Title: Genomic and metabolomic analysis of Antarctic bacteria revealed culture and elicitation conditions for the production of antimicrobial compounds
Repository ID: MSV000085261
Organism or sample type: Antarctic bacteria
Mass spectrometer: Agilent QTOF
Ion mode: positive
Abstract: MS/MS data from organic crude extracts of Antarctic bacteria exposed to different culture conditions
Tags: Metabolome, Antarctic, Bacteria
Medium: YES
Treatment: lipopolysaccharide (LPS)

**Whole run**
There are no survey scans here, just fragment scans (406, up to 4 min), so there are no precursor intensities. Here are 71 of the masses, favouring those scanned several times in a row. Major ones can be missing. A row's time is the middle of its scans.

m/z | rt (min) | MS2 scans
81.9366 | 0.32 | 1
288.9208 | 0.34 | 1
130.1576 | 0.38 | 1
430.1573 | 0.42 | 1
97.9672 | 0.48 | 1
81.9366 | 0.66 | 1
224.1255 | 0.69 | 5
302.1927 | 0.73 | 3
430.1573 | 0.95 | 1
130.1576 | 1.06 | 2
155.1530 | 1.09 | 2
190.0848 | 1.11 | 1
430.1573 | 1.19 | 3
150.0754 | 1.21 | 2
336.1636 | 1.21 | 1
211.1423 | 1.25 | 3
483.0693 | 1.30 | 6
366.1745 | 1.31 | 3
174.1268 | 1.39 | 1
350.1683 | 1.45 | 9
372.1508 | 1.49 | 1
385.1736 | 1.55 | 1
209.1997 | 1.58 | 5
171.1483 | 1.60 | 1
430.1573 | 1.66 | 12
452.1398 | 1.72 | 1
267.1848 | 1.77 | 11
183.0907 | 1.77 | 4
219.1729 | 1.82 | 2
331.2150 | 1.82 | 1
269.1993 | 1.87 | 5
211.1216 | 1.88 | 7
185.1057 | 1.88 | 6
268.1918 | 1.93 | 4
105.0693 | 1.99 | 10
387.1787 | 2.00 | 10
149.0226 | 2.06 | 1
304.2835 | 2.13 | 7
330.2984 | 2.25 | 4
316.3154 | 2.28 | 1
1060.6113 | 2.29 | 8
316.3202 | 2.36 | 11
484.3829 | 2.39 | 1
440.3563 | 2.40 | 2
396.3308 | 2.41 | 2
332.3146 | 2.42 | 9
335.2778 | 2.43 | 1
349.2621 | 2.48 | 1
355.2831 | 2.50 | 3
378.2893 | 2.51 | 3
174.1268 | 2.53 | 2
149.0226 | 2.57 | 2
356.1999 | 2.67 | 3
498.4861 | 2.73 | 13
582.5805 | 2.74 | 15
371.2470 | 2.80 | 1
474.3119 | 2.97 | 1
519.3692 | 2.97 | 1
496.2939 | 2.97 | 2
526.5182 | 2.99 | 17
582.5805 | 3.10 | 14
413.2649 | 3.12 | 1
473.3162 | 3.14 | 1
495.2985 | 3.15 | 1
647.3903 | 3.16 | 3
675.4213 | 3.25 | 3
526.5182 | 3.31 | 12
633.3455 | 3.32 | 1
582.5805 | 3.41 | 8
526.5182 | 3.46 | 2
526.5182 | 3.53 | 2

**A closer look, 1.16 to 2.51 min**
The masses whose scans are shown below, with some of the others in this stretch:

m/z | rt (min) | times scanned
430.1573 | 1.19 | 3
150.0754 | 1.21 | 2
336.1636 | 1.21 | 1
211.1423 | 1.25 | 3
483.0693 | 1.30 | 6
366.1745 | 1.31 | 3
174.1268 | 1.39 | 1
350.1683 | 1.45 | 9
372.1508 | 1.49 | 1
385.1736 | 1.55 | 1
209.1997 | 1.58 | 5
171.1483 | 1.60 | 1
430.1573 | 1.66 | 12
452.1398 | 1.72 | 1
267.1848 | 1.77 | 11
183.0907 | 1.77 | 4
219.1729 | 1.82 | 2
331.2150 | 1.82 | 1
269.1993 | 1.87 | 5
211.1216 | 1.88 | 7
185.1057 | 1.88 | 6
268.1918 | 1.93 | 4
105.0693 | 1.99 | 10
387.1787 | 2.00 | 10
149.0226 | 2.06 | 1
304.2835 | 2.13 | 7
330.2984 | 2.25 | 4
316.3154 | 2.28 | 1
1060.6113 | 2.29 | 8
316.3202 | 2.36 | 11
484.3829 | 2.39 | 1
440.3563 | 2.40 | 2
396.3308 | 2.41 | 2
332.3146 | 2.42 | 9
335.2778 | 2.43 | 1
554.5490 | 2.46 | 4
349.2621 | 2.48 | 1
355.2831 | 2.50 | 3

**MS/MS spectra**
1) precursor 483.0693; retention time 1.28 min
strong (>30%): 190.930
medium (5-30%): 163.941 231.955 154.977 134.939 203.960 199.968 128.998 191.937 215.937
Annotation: Reads as inorganic or metal-containing ion. This scan alone may not settle the call. (p = 0.78)

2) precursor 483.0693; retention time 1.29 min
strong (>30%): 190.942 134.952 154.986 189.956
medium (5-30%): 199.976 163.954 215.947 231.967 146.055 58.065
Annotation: Reads as inorganic or metal-containing ion. (p = 0.80)

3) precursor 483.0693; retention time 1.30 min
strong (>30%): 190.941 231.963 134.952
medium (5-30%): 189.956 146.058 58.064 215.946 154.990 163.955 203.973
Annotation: Reads as inorganic or metal-containing ion. (p = 0.80)

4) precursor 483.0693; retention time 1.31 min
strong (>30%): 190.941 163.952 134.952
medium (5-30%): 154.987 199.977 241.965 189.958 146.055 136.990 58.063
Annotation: Reads as inorganic or metal-containing ion. This scan alone may not settle the call. (p = 0.76)

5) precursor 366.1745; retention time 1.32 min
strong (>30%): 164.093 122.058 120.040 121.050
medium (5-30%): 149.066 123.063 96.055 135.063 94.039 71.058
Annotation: C16H24N5O5+; most likely C16H23N5O5 as [M+H]+. No structure assigned. This scan alone may not settle the call. (p = 0.78).
Structure candidates for C16H23N5O5 [M+H]+, most likely first:
- 0.31 CN(C)c1ncnc2c1ncn2C1OC(CO)C(O)C1OC1CCCO1
- 0.69 none of these
Peak formulas, by exact mass:
- 94.039 C4H4N3+
- 96.055 C4H6N3+

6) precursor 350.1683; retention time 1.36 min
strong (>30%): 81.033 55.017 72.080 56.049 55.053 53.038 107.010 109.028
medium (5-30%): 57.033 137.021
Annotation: Fragments with one fitting formula: 72.080 C4H10N+, 57.033 C3H5O+, 56.049 C3H6N+, 55.053 C4H7+, 55.017 C3H3O+.

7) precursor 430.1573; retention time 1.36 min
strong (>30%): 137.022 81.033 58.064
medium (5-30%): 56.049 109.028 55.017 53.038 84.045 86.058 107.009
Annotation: Tentative formulas, best first: C21H24N3O7+ 0.10. Fragments with one fitting formula: 84.045 C4H6NO+, 58.064 C3H8N+, 56.049 C3H6N+, 55.017 C3H3O+.

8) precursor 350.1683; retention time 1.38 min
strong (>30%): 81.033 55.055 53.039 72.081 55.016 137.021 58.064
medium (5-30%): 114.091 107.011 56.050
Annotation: Tentative formulas, best first: C17H24N3O5+ 0.10. Fragments with one fitting formula: 72.081 C4H10N+, 58.064 C3H8N+, 56.050 C3H6N+, 55.055 C4H7+, 55.016 C3H3O+, 53.039 C4H5+.

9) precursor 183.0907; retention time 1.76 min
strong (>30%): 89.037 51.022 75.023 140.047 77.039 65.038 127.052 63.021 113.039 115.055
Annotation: The ion is C12H11N2+. This scan alone may not settle the call. Much of the strong signal is not assigned to this ion.

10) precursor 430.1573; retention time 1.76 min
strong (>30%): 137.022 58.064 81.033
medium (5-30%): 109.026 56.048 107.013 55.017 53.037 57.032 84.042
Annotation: Fragments with one fitting formula: 58.064 C3H8N+, 57.032 C3H5O+, 56.048 C3H6N+, 55.017 C3H3O+.

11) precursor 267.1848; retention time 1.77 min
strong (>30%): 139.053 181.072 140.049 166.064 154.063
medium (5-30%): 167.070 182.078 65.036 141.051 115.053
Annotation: Probably not a sample metabolite as such: calcium adduct ion, CaC14H29NO+. (p = 0.55)

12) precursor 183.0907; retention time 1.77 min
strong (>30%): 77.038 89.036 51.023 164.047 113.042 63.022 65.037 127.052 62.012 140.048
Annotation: The ion is C12H11N2+. This scan alone may not settle the call. Much of the strong signal is not assigned to this ion.

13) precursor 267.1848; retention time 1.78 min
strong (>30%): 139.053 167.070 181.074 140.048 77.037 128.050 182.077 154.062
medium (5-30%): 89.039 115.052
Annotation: Probably not a sample metabolite as such: calcium adduct ion, CaC14H29NO+. (p = 0.55)

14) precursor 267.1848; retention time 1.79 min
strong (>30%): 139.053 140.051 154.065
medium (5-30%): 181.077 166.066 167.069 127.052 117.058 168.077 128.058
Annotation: Probably not a sample metabolite as such: calcium adduct ion, CaC14H29NO+. (p = 0.55)

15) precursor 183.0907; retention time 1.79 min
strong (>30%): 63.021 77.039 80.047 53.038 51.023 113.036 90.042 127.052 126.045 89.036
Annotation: The ion is C12H11N2+. This scan alone may not settle the call.

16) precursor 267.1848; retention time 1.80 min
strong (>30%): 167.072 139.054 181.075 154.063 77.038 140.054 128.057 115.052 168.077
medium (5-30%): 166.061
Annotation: Probably not a sample metabolite as such: calcium adduct ion, CaC14H29NO+. (p = 0.55)

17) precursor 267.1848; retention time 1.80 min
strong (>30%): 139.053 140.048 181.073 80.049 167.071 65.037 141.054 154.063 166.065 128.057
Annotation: Probably not a sample metabolite as such: calcium adduct ion, CaC14H29NO+. (p = 0.55)

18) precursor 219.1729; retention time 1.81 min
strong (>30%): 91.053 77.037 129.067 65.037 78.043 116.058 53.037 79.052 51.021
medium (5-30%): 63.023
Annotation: The ion is C15H23O+. This scan alone may not settle the call. Much of the strong signal is not assigned to this ion.

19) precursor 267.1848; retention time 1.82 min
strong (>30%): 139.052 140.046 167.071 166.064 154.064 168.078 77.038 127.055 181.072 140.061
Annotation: The ion is C18H23N2+. This scan alone may not settle the call. (p = 0.97).
Peak formulas, by exact mass:
- 77.038 C6H5+ loss of C12H18N2
- 127.055 C10H7+ loss of C8H16N2
- 139.052 C11H7+ loss of C7H16N2
- 154.064 C11H8N+ loss of C7H15N
- 166.064 C12H8N+ loss of C6H15N

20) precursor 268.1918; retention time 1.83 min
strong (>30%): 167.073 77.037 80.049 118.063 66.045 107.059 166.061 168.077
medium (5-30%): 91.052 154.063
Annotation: Unknown.

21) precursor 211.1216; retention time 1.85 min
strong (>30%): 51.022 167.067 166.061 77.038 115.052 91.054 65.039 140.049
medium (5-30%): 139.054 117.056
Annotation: C14H15N2+; most likely C14H14N2 as [M+H]+. No structure assigned. (p = 0.88).
Structure candidates for C14H14N2 [M+H]+, most likely first:
- 0.07 N,N-diphenylaziridin-1-amine, c1ccc(N(c2ccccc2)N2CC2)cc1
- 0.05 2-ethenyl-1,1-diphenylhydrazine, C=CNN(c1ccccc1)c1ccccc1
- 0.88 none of these
Peak formulas, by exact mass:
- 51.022 C4H3+ loss of C10H12N2
- 65.039 C5H5+ loss of C9H10N2
- 77.038 C6H5+ loss of C8H10N2
- 91.054 C7H7+ loss of C7H8N2
- 115.052 C9H7+ loss of C5H8N2
- 139.054 C11H7+ loss of C3H8N2
- 140.049 C10H6N+ loss of C4H9N

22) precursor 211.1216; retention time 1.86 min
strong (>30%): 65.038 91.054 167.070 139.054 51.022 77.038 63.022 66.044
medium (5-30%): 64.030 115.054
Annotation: C14H15N2+; most likely C14H14N2 as [M+H]+. No structure assigned. (p = 0.88).
Structure candidates for C14H14N2 [M+H]+, most likely first:
- 0.07 N,N-diphenylaziridin-1-amine, c1ccc(N(c2ccccc2)N2CC2)cc1
- 0.05 2-ethenyl-1,1-diphenylhydrazine, C=CNN(c1ccccc1)c1ccccc1
- 0.88 none of these
Peak formulas, by exact mass:
- 51.022 C4H3+ loss of C10H12N2
- 63.022 C5H3+ loss of C9H12N2
- 65.038 C5H5+ loss of C9H10N2
- 77.038 C6H5+ loss of C8H10N2
- 91.054 C7H7+ loss of C7H8N2
- 115.054 C9H7+ loss of C5H8N2
- 139.054 C11H7+ loss of C3H8N2

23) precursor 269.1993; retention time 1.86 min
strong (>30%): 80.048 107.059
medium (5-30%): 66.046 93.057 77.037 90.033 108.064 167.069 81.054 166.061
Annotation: Likely 6PPD, CC(C)CC(C)Nc1ccc(Nc2ccccc2)cc1 (C18H24N2, [M+H]+). (p = 0.87).
Structure candidates for C18H24N2 [M+H]+, most likely first:
- 0.87 6PPD, CC(C)CC(C)Nc1ccc(Nc2ccccc2)cc1
- 0.04 4-N-hexan-2-yl-1-N-phenylbenzene-1,4-diamine, CCCCC(C)Nc1ccc(Nc2ccccc2)cc1
- 0.09 none of these
Peak formulas, by exact mass:
- 77.037 C6H5+ phenyl
- 80.048 C5H6N+ loss of C13H19N
- 90.033 C6H4N+ loss of C12H21N
- 107.059 C6H7N2+ loss of C12H18

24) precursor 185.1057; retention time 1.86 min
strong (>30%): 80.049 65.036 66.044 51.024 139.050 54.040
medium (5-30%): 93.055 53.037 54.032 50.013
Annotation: C12H13N2+; most likely C12H12N2 as [M+H]+. No structure assigned. This scan alone may not settle the call. (p = 0.93).
Structure candidates for C12H12N2 [M+H]+, most likely first:
- 0.13 N-Phenyl-1,4-benzenediamine, Nc1ccc(Nc2ccccc2)cc1
- 0.06 2-N-phenylbenzene-1,2-diamine, Nc1ccccc1Nc1ccccc1
- 0.81 none of these
Peak formulas, by exact mass:
- 51.024 C4H3+ loss of C8H10N2
- 53.037 C4H5+ loss of C8H8N2
- 54.032 C3H4N+ loss of C9H9N
- 80.049 C5H6N+ loss of C7H7N

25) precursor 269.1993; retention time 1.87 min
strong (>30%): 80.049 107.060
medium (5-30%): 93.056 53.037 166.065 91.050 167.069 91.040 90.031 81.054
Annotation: Likely 6PPD, CC(C)CC(C)Nc1ccc(Nc2ccccc2)cc1 (C18H24N2, [M+H]+). (p = 0.87).
Structure candidates for C18H24N2 [M+H]+, most likely first:
- 0.87 6PPD, CC(C)CC(C)Nc1ccc(Nc2ccccc2)cc1
- 0.04 4-N-hexan-2-yl-1-N-phenylbenzene-1,4-diamine, CCCCC(C)Nc1ccc(Nc2ccccc2)cc1
- 0.09 none of these
Peak formulas, by exact mass:
- 53.037 C4H5+
- 80.049 C5H6N+ loss of C13H19N
- 107.060 C6H7N2+ loss of C12H18

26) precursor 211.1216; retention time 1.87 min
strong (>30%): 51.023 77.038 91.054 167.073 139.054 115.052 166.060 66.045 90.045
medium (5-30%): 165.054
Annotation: C14H15N2+; most likely C14H14N2 as [M+H]+. No structure assigned. (p = 0.87).
Structure candidates for C14H14N2 [M+H]+, most likely first:
- 0.07 N,N-diphenylaziridin-1-amine, c1ccc(N(c2ccccc2)N2CC2)cc1
- 0.05 2-ethenyl-1,1-diphenylhydrazine, C=CNN(c1ccccc1)c1ccccc1
- 0.88 none of these
Peak formulas, by exact mass:
- 51.023 C4H3+ loss of C10H12N2
- 77.038 C6H5+ loss of C8H10N2
- 91.054 C7H7+ loss of C7H8N2
- 139.054 C11H7+ loss of C3H8N2

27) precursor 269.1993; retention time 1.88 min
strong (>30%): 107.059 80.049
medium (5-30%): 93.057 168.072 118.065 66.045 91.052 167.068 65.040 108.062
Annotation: Likely 6PPD, CC(C)CC(C)Nc1ccc(Nc2ccccc2)cc1 (C18H24N2, [M+H]+). (p = 0.87).
Structure candidates for C18H24N2 [M+H]+, most likely first:
- 0.87 6PPD, CC(C)CC(C)Nc1ccc(Nc2ccccc2)cc1
- 0.04 4-N-hexan-2-yl-1-N-phenylbenzene-1,4-diamine, CCCCC(C)Nc1ccc(Nc2ccccc2)cc1
- 0.09 none of these
Peak formulas, by exact mass:
- 65.040 C5H5+
- 80.049 C5H6N+ loss of C13H19N
- 107.059 C6H7N2+ loss of C12H18
- 118.065 C8H8N+ loss of C10H17N

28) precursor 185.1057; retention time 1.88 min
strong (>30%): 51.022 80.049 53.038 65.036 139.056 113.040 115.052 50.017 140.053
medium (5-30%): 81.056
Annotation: C12H13N2+; most likely C12H12N2 as [M+H]+. No structure assigned. This scan alone may not settle the call. (p = 0.93).
Peak formulas, by exact mass:
- 51.022 C4H3+ loss of C8H10N2
- 53.038 C4H5+ loss of C8H8N2
- 80.049 C5H6N+ loss of C7H7N
- 113.040 C9H5+ loss of C3H8N2
- 115.052 C9H7+ loss of C3H6N2

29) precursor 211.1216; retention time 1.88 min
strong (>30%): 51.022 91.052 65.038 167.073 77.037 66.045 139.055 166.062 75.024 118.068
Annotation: The ion is C14H15N2+. This scan alone may not settle the call. Much of the strong signal is not assigned to this ion.

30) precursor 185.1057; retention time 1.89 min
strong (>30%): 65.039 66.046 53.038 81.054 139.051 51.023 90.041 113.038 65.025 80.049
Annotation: C12H13N2+; most likely C12H12N2 as [M+H]+. No structure assigned. This scan alone may not settle the call. (p = 0.93).
Structure candidates for C12H12N2 [M+H]+, most likely first:
- 0.19 N-Phenyl-1,4-benzenediamine, Nc1ccc(Nc2ccccc2)cc1
- 0.04 2-N-phenylbenzene-1,2-diamine, Nc1ccccc1Nc1ccccc1
- 0.77 none of these
Peak formulas, by exact mass:
- 51.023 C4H3+ loss of C8H10N2
- 53.038 C4H5+ loss of C8H8N2
- 65.039 C5H5+ loss of C7H8N2
- 80.049 C5H6N+ loss of C7H7N
- 113.038 C9H5+ loss of C3H8N2

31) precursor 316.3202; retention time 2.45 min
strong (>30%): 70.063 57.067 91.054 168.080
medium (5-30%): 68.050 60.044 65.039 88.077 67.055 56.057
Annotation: C19H42NO2+; most likely C19H41NO2 as [M+H]+. No structure assigned. (p = 0.74).
Structure candidates for C19H41NO2 [M+H]+, most likely first:
- 0.36 2-[2-hydroxyethyl(pentadecyl)amino]ethanol, CCCCCCCCCCCCCCCN(CCO)CCO
- 0.64 none of these
Peak formulas, by exact mass:
- 60.044 C2H6NO+
- 65.039 C5H5+
- 67.055 C5H7+
- 68.050 C4H6N+
- 70.063 C4H8N+
- 88.077 C4H10NO+

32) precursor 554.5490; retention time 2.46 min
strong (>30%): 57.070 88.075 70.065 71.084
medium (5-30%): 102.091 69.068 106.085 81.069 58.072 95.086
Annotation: Best ion formula, uncertain: C35H72NO3+. (p = 0.88).
Peak formulas, by exact mass:
- 57.070 C4H9+
- 69.068 C5H9+
- 71.084 C5H11+
- 81.069 C6H9+
- 95.086 C7H11+

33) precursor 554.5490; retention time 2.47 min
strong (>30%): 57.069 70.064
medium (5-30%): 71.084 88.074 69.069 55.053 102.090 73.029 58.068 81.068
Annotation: Best ion formula, uncertain: C35H72NO3+. (p = 0.88).
Peak formulas, by exact mass:
- 55.053 C4H7+
- 57.069 C4H9+
- 69.069 C5H9+
- 71.084 C5H11+
- 73.029 C3H5O2+
- 81.068 C6H9+

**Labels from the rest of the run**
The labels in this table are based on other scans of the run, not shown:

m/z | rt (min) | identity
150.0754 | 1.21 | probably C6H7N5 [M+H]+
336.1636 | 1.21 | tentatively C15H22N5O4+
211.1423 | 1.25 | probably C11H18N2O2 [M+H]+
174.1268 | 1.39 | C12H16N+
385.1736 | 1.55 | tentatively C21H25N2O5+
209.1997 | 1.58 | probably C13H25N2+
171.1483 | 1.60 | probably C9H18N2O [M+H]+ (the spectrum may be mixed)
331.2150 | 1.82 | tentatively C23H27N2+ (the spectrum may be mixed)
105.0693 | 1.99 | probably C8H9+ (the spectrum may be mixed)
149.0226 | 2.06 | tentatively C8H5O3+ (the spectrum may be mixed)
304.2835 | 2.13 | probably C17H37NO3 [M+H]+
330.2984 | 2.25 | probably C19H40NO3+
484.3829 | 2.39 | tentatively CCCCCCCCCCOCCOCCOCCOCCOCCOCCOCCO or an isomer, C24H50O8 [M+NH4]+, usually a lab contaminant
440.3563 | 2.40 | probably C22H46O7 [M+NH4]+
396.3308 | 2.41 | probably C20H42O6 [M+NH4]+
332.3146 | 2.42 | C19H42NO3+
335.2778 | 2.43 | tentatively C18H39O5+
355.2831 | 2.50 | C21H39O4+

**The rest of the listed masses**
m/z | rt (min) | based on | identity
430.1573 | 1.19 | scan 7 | unknown
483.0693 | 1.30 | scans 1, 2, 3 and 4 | probably an inorganic or metal-containing ion
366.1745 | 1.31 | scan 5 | probably C16H23N5O5 [M+H]+
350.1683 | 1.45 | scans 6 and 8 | unknown
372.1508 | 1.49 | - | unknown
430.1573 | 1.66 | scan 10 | unknown
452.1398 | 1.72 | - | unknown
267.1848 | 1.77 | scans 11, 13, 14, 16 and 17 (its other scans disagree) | probably a calcium adduct ion
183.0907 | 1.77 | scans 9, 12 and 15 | probably C12H11N2+ (the spectrum may be mixed)
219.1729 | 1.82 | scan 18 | probably C15H23O+ (the spectrum may be mixed)
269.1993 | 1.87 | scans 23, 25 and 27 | likely 6PPD, C18H24N2 [M+H]+, usually a lab contaminant
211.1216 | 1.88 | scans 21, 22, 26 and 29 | probably C14H14N2 [M+H]+
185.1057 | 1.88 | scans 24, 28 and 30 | probably C12H12N2 [M+H]+
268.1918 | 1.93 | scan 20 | unknown
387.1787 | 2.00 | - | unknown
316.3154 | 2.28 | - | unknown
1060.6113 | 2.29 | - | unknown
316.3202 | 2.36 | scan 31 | probably C19H41NO2 [M+H]+
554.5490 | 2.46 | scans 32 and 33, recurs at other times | tentatively C35H72NO3+ (perhaps background, or a peak's tail)
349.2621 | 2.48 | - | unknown